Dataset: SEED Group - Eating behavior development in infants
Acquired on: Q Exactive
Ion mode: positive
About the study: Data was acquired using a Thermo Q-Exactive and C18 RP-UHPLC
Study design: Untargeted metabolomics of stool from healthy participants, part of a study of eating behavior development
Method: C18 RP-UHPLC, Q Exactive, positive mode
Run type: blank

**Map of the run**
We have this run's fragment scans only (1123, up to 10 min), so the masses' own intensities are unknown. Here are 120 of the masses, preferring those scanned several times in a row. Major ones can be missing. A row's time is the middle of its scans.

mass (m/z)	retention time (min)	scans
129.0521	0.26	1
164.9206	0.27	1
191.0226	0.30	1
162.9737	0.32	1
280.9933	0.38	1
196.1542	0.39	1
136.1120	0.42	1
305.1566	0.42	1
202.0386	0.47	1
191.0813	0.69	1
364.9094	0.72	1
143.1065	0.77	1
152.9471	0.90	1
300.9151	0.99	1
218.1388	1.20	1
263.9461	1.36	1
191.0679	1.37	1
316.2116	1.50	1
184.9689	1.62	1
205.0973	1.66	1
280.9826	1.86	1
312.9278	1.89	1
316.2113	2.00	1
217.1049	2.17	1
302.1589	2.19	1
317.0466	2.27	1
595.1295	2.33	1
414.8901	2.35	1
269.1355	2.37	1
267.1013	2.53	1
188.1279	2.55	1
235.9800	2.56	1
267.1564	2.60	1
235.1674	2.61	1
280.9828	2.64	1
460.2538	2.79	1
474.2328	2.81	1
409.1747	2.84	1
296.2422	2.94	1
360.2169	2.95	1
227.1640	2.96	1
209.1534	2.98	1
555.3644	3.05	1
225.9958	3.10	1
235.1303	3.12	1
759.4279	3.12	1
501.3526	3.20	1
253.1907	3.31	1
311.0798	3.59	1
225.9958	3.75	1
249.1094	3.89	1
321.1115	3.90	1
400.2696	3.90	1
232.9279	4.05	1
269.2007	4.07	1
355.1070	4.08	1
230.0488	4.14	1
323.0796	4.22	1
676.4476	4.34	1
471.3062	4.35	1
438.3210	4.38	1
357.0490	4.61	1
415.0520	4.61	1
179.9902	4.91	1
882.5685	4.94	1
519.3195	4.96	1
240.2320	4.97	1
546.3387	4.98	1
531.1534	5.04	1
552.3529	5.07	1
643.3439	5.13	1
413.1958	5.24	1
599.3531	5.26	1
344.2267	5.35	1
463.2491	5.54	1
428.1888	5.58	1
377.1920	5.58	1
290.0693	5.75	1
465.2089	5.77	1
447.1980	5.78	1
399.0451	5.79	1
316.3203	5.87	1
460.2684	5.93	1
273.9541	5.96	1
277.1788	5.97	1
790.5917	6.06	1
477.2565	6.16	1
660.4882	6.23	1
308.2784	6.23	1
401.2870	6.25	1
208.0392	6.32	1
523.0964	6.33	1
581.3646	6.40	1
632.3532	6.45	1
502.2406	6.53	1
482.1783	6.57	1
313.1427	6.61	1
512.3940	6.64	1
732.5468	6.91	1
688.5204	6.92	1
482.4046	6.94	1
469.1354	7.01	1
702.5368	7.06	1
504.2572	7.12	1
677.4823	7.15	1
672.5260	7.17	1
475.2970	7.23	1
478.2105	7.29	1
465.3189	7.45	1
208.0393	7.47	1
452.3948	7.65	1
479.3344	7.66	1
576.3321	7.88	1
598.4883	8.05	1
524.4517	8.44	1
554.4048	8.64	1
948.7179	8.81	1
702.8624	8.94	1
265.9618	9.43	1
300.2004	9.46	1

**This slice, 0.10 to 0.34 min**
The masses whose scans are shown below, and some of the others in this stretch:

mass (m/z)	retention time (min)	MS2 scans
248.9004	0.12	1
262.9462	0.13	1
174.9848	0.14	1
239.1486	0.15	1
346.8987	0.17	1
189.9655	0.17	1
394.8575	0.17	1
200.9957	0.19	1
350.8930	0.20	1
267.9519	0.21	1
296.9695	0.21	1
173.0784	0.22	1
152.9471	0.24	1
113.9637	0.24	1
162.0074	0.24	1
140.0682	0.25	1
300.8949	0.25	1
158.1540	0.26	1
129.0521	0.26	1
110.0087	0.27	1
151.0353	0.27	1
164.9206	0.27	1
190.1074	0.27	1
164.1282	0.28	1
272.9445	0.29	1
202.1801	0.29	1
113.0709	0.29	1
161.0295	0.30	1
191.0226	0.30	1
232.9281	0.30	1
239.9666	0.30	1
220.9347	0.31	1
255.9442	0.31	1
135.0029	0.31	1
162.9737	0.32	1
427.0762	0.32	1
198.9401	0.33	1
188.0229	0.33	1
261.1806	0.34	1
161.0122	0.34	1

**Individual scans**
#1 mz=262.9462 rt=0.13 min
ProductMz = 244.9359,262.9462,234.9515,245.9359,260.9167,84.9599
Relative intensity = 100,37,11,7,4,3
Reads as inorganic or metal-containing ion.

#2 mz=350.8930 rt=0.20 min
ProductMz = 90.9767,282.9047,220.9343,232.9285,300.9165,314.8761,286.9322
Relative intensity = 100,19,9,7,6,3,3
Reads as inorganic or metal-containing ion.

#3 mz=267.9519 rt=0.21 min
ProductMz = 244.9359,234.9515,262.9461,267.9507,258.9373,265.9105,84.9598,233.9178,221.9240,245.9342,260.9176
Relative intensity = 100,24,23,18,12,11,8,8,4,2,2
Reads as inorganic or metal-containing ion.

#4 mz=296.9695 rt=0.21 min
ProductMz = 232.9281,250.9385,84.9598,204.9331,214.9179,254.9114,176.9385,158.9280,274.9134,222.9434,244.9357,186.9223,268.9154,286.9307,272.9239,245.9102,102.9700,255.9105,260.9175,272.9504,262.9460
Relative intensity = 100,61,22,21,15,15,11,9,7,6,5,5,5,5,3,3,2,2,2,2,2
Reads as inorganic or metal-containing ion.

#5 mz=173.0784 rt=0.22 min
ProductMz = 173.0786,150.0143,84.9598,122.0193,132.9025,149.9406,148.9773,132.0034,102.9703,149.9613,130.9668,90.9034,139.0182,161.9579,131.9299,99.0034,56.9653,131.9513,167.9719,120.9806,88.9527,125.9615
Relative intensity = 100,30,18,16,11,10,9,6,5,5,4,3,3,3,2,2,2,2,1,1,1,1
Best ion formula, uncertain: C6H14NaO4+. Another ion of the same compound would help confirm this.

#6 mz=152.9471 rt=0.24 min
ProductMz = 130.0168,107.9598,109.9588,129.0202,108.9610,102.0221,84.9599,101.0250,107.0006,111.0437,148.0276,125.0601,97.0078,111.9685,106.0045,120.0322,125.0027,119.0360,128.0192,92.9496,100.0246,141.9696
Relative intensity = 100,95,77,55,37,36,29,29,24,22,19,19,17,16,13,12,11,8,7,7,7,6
No formula scored well. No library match.

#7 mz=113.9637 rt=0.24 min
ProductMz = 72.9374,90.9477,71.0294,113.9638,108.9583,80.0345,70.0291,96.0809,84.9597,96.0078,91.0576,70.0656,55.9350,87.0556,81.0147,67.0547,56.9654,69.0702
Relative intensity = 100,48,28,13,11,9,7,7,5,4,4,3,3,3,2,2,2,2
Reads as iron adduct ion (FeC2H4NO+).

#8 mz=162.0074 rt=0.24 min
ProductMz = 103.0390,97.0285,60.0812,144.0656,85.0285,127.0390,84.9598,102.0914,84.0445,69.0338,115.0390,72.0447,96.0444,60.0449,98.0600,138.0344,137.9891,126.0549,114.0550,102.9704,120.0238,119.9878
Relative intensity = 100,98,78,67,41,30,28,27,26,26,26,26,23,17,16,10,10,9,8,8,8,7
Reads as inorganic or metal-containing ion. This scan alone may not settle the call.

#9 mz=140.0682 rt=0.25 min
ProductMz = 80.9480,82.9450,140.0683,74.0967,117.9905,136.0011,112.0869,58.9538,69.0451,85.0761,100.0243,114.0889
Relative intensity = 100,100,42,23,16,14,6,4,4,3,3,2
No formula scored well. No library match.

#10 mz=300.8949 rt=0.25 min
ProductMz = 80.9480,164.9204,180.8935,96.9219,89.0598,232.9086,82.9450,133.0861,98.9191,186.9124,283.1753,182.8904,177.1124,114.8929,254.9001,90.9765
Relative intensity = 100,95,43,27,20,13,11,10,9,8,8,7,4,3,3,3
Reads as inorganic or metal-containing ion.

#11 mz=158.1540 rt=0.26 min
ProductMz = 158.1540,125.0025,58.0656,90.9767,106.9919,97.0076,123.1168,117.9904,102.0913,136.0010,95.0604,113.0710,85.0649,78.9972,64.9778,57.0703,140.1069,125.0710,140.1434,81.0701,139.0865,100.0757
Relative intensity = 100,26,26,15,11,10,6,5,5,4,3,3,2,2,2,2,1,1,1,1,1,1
Ion C9H20NO+, likely [M+H]+ of C9H19NO; structure open.

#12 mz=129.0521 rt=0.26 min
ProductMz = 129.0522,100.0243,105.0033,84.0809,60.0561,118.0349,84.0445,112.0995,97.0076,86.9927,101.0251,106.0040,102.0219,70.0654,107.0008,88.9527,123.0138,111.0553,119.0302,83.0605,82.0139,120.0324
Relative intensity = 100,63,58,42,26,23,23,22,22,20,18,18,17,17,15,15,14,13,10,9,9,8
By mass alone: 84.0445 C4H6NO+, 83.0605 C4H7N2+. No formula scored well. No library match.

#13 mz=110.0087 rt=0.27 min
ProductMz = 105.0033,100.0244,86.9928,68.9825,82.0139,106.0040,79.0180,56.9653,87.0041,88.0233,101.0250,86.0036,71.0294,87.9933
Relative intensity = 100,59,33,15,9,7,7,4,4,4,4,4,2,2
Reads as magnesium adduct ion (MgC3H4NO2+).

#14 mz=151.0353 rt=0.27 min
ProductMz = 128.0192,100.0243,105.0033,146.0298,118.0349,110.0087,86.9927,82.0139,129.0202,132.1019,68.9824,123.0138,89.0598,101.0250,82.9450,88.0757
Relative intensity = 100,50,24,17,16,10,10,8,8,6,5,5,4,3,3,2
Reads as magnesium adduct ion (MgC5H7N2O2+).

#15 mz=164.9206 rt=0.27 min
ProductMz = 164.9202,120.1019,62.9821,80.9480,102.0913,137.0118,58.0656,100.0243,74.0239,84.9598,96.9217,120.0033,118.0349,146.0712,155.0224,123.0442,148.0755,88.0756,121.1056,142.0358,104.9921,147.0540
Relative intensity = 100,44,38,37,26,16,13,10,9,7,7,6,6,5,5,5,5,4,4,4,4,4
No formula scored well. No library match.

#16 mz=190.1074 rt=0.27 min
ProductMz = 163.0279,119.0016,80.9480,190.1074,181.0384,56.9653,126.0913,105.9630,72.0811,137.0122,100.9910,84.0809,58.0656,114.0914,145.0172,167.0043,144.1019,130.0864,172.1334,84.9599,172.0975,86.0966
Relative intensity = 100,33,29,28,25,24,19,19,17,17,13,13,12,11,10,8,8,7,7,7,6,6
Ion formula C8H16NO4+; adduct and structure open. Much of the strong signal is not assigned to this ion.

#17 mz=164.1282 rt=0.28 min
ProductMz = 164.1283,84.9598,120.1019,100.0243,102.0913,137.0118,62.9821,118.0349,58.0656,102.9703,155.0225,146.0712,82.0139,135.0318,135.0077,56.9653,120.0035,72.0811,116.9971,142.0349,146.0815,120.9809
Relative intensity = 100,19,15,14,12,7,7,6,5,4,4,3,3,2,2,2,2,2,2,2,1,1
Ion C7H18NO3+, likely [M]+ of C7H18NO3; structure open.

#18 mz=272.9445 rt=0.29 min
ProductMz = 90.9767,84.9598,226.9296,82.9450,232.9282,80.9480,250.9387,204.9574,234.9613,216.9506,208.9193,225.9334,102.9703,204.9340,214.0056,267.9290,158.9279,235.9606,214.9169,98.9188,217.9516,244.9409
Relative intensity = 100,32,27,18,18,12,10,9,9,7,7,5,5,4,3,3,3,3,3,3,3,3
Reads as inorganic or metal-containing ion.

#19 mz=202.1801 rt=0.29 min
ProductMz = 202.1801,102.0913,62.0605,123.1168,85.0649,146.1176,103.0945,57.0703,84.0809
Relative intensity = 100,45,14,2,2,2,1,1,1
[M+H]+, C11H23NO2, CC1(C)CC(O)CC(C)(C)N1CCO, 4-Hydroxy-1-(2-hydroxyethyl)-2,2,6,6-tetramethylpiperidine [level 2] A positional isomer or stereoisomer could give the same spectrum.
Peak formulas, by exact mass:
62.0605 C2H8NO+ (loss of C9H16O)
84.0809 C5H10N+ tetrahydropyridinium (piperidine type)
85.0649 C5H9O+ (loss of C6H15NO)
102.0913 C5H12NO+ (loss of C6H12O)
123.1168 C9H15+
146.1176 C7H16NO2+ (loss of C4H8)
202.1801 precursor

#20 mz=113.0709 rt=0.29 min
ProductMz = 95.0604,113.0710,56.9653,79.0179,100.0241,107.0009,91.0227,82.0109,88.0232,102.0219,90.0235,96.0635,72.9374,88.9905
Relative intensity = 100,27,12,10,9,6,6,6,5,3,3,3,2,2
Ion C5H9N2O+, likely [M+H]+ of C5H8N2O; structure open. This scan alone may not settle the call.
Peak formulas, by exact mass:
95.0604 C5H7N2+ (loss of H2O)
113.0710 precursor

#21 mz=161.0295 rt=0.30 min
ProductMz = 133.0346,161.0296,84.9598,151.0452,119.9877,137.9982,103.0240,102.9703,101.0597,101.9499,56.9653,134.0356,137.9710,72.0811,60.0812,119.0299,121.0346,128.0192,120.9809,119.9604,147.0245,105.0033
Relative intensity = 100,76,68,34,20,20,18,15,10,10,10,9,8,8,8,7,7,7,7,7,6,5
Reads as magnesium adduct ion (MgC4H9O5+). This scan alone may not settle the call.

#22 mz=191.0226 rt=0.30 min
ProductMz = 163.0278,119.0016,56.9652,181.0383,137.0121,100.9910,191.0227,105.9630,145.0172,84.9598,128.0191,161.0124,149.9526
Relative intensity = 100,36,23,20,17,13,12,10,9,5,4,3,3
Reads as calcium adduct ion (CaC5H11O5+).

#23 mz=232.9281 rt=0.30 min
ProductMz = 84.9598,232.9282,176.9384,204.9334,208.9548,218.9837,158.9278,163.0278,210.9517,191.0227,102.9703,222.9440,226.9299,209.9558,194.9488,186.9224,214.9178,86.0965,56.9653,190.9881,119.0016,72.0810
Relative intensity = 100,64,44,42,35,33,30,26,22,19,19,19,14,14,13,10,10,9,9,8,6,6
Reads as inorganic or metal-containing ion.

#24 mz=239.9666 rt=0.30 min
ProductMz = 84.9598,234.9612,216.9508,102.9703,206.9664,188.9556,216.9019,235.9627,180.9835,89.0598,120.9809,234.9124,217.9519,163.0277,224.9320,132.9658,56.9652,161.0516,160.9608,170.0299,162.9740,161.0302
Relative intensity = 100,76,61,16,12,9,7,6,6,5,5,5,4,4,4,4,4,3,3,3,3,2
Reads as inorganic or metal-containing ion.

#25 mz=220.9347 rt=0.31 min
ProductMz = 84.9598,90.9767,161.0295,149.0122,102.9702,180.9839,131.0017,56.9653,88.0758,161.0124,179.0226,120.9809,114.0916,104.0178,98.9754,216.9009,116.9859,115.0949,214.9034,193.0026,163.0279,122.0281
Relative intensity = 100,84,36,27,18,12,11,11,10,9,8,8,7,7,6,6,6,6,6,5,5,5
Reads as inorganic or metal-containing ion. This scan alone may not settle the call.

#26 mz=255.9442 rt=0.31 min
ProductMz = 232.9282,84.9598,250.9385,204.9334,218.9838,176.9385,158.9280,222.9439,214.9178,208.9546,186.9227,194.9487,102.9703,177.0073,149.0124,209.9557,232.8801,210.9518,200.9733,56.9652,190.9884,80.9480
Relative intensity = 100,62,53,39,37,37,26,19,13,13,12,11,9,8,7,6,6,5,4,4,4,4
Reads as inorganic or metal-containing ion.

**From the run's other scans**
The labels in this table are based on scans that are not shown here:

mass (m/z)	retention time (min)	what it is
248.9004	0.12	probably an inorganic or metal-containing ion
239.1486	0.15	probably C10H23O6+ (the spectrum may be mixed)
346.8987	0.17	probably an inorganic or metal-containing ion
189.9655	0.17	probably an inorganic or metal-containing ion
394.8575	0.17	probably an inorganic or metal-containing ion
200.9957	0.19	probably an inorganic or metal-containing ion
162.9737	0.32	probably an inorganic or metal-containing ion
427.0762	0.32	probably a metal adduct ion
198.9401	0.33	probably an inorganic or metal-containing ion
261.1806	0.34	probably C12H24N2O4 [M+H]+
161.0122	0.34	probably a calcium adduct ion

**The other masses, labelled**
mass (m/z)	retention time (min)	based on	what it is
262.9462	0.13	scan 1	probably an inorganic or metal-containing ion
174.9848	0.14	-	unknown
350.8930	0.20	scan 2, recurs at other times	probably an inorganic or metal-containing ion (perhaps background, or a peak's tail)
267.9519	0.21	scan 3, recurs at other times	probably an inorganic or metal-containing ion (perhaps background, or a peak's tail)
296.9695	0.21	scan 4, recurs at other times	probably an inorganic or metal-containing ion (perhaps background, or a peak's tail)
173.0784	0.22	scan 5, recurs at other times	tentatively C6H14NaO4+ (perhaps background, or a peak's tail)
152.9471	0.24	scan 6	unknown
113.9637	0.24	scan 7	probably an iron adduct ion
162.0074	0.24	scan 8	probably an inorganic or metal-containing ion
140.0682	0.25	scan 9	unknown
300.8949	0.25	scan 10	probably an inorganic or metal-containing ion
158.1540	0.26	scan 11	probably C9H19NO [M+H]+
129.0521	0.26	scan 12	unknown
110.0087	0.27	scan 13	probably a magnesium adduct ion
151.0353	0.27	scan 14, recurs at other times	probably a magnesium adduct ion (perhaps background, or a peak's tail)
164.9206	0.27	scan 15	unknown
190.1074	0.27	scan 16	probably C8H16NO4+ (the spectrum may be mixed)
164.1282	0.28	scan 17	probably C7H18NO3 [M]+
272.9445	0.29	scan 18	probably an inorganic or metal-containing ion
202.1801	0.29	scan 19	putatively 4-Hydroxy-1-(2-hydroxyethyl)-2,2,6,6-tetramethylpiperidine, C11H23NO2 [M+H]+, usually a lab contaminant
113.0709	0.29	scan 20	probably C5H8N2O [M+H]+
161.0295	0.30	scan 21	probably a magnesium adduct ion
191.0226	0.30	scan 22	probably a calcium adduct ion
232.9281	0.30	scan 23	probably an inorganic or metal-containing ion
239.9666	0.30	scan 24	probably an inorganic or metal-containing ion
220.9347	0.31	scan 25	probably an inorganic or metal-containing ion
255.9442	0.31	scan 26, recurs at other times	probably an inorganic or metal-containing ion (perhaps background, or a peak's tail)
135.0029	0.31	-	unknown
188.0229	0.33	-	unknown